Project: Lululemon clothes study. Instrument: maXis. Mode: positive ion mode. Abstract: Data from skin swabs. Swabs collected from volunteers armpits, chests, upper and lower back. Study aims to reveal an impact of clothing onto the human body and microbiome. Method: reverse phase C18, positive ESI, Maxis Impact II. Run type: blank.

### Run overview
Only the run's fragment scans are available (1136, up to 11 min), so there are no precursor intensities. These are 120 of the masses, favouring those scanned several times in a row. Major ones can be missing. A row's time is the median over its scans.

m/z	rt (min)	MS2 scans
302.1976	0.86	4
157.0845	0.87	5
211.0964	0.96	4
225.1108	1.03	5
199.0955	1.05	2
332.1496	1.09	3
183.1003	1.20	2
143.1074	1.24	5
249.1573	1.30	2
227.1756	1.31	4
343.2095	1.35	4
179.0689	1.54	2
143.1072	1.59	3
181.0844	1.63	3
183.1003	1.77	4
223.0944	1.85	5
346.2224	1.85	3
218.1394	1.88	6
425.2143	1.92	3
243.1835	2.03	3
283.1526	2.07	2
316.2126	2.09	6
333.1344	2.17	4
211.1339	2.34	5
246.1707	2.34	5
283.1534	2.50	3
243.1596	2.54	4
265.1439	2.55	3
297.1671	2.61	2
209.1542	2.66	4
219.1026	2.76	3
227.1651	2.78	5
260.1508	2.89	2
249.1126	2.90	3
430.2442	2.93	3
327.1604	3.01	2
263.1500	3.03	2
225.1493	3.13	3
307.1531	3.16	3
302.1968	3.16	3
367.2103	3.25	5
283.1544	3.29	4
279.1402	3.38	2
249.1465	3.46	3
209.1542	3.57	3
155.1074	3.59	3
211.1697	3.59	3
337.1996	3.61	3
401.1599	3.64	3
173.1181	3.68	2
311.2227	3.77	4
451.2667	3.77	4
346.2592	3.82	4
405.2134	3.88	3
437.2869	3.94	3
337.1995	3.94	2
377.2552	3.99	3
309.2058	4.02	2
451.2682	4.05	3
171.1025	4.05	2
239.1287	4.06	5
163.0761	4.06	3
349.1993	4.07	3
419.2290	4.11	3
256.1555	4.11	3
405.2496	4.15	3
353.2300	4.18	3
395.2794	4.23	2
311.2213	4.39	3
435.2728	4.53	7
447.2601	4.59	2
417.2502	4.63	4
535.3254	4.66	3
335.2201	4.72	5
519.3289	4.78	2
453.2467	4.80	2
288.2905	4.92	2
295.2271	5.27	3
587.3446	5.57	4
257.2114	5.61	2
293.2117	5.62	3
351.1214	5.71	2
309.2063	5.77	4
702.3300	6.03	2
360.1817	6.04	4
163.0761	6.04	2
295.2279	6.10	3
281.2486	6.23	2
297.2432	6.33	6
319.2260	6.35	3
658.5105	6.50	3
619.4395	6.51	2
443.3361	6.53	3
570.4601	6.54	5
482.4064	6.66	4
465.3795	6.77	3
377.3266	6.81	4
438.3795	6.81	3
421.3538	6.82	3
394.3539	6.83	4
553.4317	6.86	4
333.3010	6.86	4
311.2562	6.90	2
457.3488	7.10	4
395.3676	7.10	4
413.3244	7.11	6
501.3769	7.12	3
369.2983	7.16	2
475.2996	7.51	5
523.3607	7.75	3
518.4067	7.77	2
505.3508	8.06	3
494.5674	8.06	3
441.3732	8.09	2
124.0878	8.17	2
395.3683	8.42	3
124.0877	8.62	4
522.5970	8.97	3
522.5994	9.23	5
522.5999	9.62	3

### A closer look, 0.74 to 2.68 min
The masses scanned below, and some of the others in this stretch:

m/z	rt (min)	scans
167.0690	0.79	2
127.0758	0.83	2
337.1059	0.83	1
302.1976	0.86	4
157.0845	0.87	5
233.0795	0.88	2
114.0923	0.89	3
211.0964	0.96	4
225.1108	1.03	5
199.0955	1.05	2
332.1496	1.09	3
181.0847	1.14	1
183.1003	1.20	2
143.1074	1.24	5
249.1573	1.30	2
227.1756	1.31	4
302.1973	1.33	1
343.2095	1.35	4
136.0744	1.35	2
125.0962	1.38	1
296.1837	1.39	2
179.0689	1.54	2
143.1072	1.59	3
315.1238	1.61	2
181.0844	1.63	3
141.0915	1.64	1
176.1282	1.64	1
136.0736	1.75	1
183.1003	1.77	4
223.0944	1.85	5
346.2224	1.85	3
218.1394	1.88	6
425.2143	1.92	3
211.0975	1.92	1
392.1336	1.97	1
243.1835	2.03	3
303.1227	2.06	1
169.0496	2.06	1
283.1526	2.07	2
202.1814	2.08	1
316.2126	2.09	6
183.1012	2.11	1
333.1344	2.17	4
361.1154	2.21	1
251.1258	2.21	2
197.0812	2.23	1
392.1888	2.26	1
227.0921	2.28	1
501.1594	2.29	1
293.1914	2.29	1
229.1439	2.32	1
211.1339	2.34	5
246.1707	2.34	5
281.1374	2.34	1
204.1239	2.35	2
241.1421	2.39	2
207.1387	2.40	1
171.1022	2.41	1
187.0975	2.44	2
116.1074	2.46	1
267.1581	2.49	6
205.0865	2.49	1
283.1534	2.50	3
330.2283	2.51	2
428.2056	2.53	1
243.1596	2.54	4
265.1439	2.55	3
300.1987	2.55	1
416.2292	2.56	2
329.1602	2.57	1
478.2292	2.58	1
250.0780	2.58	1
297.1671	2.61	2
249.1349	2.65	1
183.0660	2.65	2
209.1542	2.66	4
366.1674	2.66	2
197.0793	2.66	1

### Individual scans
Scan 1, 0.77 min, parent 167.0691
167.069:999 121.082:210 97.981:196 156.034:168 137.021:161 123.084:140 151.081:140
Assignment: Best ion formula, uncertain: C7H12NaO3+. Another ion of the same compound would help confirm this.

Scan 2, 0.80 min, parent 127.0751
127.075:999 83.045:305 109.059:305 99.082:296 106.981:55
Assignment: Best ion formula, uncertain: C7H11O2+.

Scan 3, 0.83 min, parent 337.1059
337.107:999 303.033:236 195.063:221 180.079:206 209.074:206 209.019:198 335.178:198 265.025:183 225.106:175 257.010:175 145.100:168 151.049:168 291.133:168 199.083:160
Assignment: Ion formula C18H18NaO5+; adduct and structure open. Another ion of the same compound would help confirm this. Some main peaks are unassigned, so the spectrum may be mixed.

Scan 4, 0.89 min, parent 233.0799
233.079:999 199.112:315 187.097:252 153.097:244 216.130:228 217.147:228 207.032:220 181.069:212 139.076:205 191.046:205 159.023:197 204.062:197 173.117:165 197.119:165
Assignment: Best ion formula, uncertain: C11H14NaO4+. Another ion of the same compound would help confirm this. Some main peaks are unassigned, so the spectrum may be mixed.

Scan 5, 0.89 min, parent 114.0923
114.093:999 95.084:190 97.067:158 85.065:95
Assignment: Ion formula C6H12NO+; adduct and structure open. This scan alone may not settle the call.

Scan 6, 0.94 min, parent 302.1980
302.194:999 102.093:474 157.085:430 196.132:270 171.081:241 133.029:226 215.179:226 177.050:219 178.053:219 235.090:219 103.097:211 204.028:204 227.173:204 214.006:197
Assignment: Fragments with one fitting formula: 102.093 C5H12NO+. Candidate ion formulas, none certain: C15H28NO5+ 0.12.

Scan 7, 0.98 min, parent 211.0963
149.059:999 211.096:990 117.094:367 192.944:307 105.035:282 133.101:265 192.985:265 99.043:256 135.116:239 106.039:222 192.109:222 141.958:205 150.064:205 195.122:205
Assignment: Best ion formula, uncertain: C11H15O4+.

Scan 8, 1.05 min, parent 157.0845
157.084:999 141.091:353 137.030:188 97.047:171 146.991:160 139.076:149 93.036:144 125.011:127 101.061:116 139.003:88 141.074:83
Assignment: Best ion formula, uncertain: C6H14NaO3+. This scan alone may not settle the call.

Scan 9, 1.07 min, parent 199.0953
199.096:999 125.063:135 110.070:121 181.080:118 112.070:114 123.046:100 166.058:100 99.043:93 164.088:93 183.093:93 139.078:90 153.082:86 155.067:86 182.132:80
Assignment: Best ion formula, uncertain: C10H15O4+. This scan alone may not settle the call.

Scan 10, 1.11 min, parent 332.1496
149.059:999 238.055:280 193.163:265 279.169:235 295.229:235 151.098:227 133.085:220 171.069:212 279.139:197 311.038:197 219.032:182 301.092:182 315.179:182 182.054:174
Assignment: Best ion formula, uncertain: C18H22NO5+. This scan alone may not settle the call.

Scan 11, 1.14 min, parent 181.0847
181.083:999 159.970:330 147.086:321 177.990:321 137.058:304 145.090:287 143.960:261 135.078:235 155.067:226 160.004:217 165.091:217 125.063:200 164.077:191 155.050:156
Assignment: Best ion formula, uncertain: C8H14NaO3+. Another ion of the same compound would help confirm this. Some main peaks are unassigned, so the spectrum may be mixed.

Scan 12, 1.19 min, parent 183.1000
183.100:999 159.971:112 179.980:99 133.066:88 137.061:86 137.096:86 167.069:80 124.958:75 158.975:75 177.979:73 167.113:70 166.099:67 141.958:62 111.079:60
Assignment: Best ion formula, uncertain: C10H15O3+. This scan alone may not settle the call.

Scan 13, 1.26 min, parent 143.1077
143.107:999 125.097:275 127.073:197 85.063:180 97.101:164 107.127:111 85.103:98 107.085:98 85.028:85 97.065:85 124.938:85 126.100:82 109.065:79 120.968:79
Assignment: Ion C8H15O2+, likely [M+H]+ of C8H14O2; structure open.
Chance of each structure for C8H14O2 [M+H]+: CCCC1CCCC(=O)O1 11% | 3,4-diethyloxolan-2-one, CCC1COC(=O)C1CC 5% | 2-ethoxy-4-ethyl-2,3-dihydrofuran, CCOC1CC(CC)=CO1 4% | something else 80%
Peak formulas, by exact mass: 143.107: C8H15O2+ (precursor) | 125.097: C8H13O+ loss of H2O | 109.065: C7H9O+ | 107.085: C8H11+ loss of 2 H2O | 97.101: C7H13+ loss of CH2O2 | 97.065: C6H9O+ loss of C2H6O | 85.103: C6H13+ loss of C2H2O2 | 85.028: C4H5O2+ loss of C4H10

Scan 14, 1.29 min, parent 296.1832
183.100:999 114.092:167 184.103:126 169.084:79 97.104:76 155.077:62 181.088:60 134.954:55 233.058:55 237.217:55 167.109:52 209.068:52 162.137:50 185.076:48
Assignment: Candidate ion formulas, none certain: C16H26NO4+ 0.15.

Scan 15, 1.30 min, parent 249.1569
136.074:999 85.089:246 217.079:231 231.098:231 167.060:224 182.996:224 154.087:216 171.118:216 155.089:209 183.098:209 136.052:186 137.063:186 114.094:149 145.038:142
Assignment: Ion formula C12H22N2NaO2+; adduct and structure open. This scan alone may not settle the call.

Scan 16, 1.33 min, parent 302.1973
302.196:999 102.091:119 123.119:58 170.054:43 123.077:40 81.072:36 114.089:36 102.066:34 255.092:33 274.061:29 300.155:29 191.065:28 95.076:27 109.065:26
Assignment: Ion formula C15H28NO5+; adduct and structure open. This scan alone may not settle the call.

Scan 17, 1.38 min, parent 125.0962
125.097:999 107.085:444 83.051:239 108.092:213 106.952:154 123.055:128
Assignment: Ion C8H13O+, likely [M+H]+ of C8H12O; structure open.
Chance of each structure for C8H12O [M+H]+: 2,3-Dimethyl-2-cyclohexen-1-one, CC1=C(C)C(=O)CCC1 8% | 3,4,4-Trimethyl-2-cyclopenten-1-one, CC1=CC(=O)CC1(C)C 5% | 4-propan-2-ylcyclopent-2-en-1-one, CC(C)C1C=CC(=O)C1 5% | something else 82%
Peak formulas, by exact mass: 125.097: C8H13O+ (precursor) | 107.085: C8H11+ loss of H2O | 83.051: C5H7O+ loss of C3H6

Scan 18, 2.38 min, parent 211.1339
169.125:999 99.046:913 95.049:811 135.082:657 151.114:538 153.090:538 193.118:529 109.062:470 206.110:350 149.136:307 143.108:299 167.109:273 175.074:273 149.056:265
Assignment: Mass differences fit C2H2O to 169.125, C2H4O2 to 151.114. Fragments with one fitting formula: 143.108 C8H15O2+, 99.046 C5H7O2+.

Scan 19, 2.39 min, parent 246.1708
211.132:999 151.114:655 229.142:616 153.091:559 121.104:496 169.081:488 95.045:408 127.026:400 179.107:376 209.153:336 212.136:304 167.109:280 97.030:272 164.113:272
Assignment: Best ion formula, uncertain: C12H24NO4+.

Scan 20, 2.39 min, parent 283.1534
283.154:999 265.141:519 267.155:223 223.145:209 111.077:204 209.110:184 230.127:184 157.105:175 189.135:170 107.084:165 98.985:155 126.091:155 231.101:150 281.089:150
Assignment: Best ion formula, uncertain: C15H23O5+. This scan alone may not settle the call. Some main peaks are unassigned, so the spectrum may be mixed.

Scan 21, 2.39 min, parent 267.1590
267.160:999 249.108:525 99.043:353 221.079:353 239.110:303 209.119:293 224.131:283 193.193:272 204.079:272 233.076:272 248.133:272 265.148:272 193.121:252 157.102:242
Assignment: Best ion formula, uncertain: C15H23O4+. This scan alone may not settle the call.

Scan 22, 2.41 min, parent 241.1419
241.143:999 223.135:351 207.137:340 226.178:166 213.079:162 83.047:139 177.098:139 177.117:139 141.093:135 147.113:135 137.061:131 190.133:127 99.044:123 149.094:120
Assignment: Best ion formula, uncertain: C13H21O4+. This scan alone may not settle the call.

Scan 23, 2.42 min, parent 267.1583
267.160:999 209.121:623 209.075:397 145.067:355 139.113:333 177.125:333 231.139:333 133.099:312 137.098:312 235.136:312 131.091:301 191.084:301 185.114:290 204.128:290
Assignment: Best ion formula, uncertain: C15H23O4+. Some main peaks are unassigned, so the spectrum may be mixed.

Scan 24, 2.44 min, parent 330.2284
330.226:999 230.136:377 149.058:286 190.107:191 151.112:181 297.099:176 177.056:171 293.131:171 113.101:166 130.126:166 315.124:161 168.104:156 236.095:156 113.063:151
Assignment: Best ion formula, uncertain: C17H32NO5+. This scan alone may not settle the call.

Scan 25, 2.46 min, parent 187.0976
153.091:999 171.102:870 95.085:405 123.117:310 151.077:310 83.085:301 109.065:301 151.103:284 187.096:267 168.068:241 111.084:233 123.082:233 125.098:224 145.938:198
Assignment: Best ion formula, uncertain: C9H15O4+. This scan alone may not settle the call.

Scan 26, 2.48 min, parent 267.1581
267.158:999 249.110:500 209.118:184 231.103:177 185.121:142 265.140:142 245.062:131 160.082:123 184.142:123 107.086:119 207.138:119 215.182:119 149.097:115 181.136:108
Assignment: Best ion formula, uncertain: C15H23O4+. This scan alone may not settle the call.

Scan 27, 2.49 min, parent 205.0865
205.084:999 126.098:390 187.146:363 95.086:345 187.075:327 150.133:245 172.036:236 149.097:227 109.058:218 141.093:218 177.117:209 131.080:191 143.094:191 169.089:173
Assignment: Best ion formula, uncertain: C12H13O3+. May be an in-source fragment. Some main peaks are unassigned, so the spectrum may be mixed.

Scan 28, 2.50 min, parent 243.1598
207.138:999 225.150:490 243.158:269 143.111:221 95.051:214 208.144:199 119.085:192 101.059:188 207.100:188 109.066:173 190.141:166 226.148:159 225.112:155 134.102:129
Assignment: Best ion formula, uncertain: C13H23O4+.
Peak formulas, by exact mass: 243.158: C13H23O4+ (precursor) | 225.150: C13H21O3+ loss of H2O | 207.138: C13H19O2+ loss of 2 H2O | 119.085: C9H11+ | 109.066: C7H9O+ | 101.059: C5H9O2+ | 95.051: C6H7O+

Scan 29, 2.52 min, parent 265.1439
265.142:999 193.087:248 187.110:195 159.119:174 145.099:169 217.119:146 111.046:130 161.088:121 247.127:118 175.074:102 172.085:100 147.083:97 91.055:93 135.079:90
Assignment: Best ion formula, uncertain: C15H21O4+.

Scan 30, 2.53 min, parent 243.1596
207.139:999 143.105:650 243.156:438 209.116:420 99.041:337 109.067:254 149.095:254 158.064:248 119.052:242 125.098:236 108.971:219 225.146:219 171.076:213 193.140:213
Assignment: Best ion formula, uncertain: C13H23O4+. Some main peaks are unassigned, so the spectrum may be mixed.

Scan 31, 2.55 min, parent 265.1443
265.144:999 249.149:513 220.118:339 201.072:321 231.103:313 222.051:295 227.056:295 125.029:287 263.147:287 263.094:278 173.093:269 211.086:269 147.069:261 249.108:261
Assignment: Best ion formula, uncertain: C15H21O4+. This scan alone may not settle the call. Some main peaks are unassigned, so the spectrum may be mixed.

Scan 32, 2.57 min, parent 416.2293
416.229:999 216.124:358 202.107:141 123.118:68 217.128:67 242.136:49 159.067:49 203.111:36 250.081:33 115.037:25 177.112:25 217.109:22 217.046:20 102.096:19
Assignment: Ion C20H34NO8+, likely [M+H]+ of C20H33NO8; structure open. This scan alone may not settle the call.
Chance of each structure for C20H33NO8 [M+H]+: COC(=O)CCC(=O)OCCN1C(C)(C)CC(OC(=O)CCC(=O)O)CC1(C)C (in silico) 16% | something else 84%
Peak formulas, by exact mass: 416.229: C20H34NO8+ (precursor) | 242.136: C12H20NO4+ | 217.109: C10H17O5+ | 216.124: C10H18NO4+ | 202.107: C9H16NO4+ | 177.112: C8H17O4+ | 123.118: C9H15+ | 115.037: C5H7O3+

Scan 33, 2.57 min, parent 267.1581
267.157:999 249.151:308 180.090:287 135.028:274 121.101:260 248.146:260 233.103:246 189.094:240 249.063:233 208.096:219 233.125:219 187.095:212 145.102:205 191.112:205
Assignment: Ion C15H23O4+, likely [M+H]+ of C15H22O4; structure open. Some main peaks are unassigned, so the spectrum may be mixed.

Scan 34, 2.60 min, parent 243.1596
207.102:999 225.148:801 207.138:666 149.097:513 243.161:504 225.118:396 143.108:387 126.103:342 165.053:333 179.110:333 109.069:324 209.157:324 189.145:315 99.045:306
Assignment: Best ion formula, uncertain: C13H23O4+. This scan alone may not settle the call. Some main peaks are unassigned, so the spectrum may be mixed.

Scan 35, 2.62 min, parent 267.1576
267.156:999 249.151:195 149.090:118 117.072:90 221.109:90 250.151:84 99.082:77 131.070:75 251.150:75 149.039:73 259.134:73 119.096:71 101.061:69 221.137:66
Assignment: Best ion formula, uncertain: C15H23O4+. This scan alone may not settle the call.

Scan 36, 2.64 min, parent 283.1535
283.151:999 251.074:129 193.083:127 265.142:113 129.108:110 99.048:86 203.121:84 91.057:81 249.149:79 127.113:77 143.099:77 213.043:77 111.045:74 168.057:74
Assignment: Best ion formula, uncertain: C15H23O5+.

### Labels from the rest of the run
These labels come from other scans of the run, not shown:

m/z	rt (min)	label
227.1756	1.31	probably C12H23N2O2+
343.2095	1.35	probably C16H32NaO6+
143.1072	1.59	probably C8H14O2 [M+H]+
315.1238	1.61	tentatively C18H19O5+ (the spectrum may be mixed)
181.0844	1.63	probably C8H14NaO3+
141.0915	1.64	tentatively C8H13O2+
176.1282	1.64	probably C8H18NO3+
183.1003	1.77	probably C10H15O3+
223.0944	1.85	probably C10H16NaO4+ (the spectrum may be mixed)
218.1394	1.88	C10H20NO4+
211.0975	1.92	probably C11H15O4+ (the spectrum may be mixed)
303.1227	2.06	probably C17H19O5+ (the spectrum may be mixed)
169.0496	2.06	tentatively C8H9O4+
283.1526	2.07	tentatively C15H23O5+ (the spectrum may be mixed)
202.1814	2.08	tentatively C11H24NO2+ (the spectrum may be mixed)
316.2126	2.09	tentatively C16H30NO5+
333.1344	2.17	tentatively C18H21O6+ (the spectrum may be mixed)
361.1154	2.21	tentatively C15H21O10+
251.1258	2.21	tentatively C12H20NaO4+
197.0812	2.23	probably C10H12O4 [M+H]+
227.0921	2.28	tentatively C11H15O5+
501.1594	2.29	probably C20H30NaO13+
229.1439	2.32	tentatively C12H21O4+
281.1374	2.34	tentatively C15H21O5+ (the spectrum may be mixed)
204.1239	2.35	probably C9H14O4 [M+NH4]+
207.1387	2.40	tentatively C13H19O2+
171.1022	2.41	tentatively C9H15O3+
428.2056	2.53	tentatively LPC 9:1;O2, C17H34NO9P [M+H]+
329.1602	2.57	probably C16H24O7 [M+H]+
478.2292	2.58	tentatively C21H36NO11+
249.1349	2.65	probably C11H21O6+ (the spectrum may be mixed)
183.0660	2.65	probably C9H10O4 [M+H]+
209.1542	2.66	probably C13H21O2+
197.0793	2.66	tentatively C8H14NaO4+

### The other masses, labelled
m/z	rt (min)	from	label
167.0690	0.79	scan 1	tentatively C7H12NaO3+
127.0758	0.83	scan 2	tentatively C7H11O2+
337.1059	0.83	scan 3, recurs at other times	probably C18H18NaO5+ (the spectrum may be mixed) (perhaps background, or a peak's tail)
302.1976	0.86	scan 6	unassigned
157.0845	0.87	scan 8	tentatively C6H14NaO3+
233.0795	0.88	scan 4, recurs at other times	tentatively C11H14NaO4+ (the spectrum may be mixed) (perhaps background, or a peak's tail)
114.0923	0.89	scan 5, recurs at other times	probably C6H12NO+ (perhaps background, or a peak's tail)
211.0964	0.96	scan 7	tentatively C11H15O4+
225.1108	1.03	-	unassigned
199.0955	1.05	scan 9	tentatively C10H15O4+
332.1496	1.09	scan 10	tentatively C18H22NO5+
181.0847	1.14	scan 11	tentatively C8H14NaO3+ (the spectrum may be mixed)
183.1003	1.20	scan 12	tentatively C10H15O3+
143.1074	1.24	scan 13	probably C8H14O2 [M+H]+
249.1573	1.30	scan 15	probably C12H22N2NaO2+
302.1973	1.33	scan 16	probably C15H28NO5+
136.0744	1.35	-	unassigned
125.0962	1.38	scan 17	probably C8H12O [M+H]+
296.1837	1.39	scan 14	unassigned
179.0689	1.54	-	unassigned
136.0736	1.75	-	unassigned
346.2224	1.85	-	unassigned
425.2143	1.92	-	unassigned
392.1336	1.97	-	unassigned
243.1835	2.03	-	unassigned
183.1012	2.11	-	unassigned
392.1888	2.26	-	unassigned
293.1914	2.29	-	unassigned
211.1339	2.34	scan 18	unassigned
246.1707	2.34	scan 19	tentatively C12H24NO4+
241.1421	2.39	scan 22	tentatively C13H21O4+
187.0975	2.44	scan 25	tentatively C9H15O4+
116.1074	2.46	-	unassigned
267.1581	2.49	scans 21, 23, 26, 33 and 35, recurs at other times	probably C15H22O4 [M+H]+ (the spectrum may be mixed) (perhaps background, or a peak's tail)
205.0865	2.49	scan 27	tentatively C12H13O3+ (the spectrum may be mixed)
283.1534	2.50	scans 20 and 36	tentatively C15H23O5+ (the spectrum may be mixed)
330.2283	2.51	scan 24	tentatively C17H32NO5+
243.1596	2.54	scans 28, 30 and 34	tentatively C13H23O4+
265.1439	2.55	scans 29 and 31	tentatively C15H21O4+
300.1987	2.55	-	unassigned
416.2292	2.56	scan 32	probably C20H33NO8 [M+H]+
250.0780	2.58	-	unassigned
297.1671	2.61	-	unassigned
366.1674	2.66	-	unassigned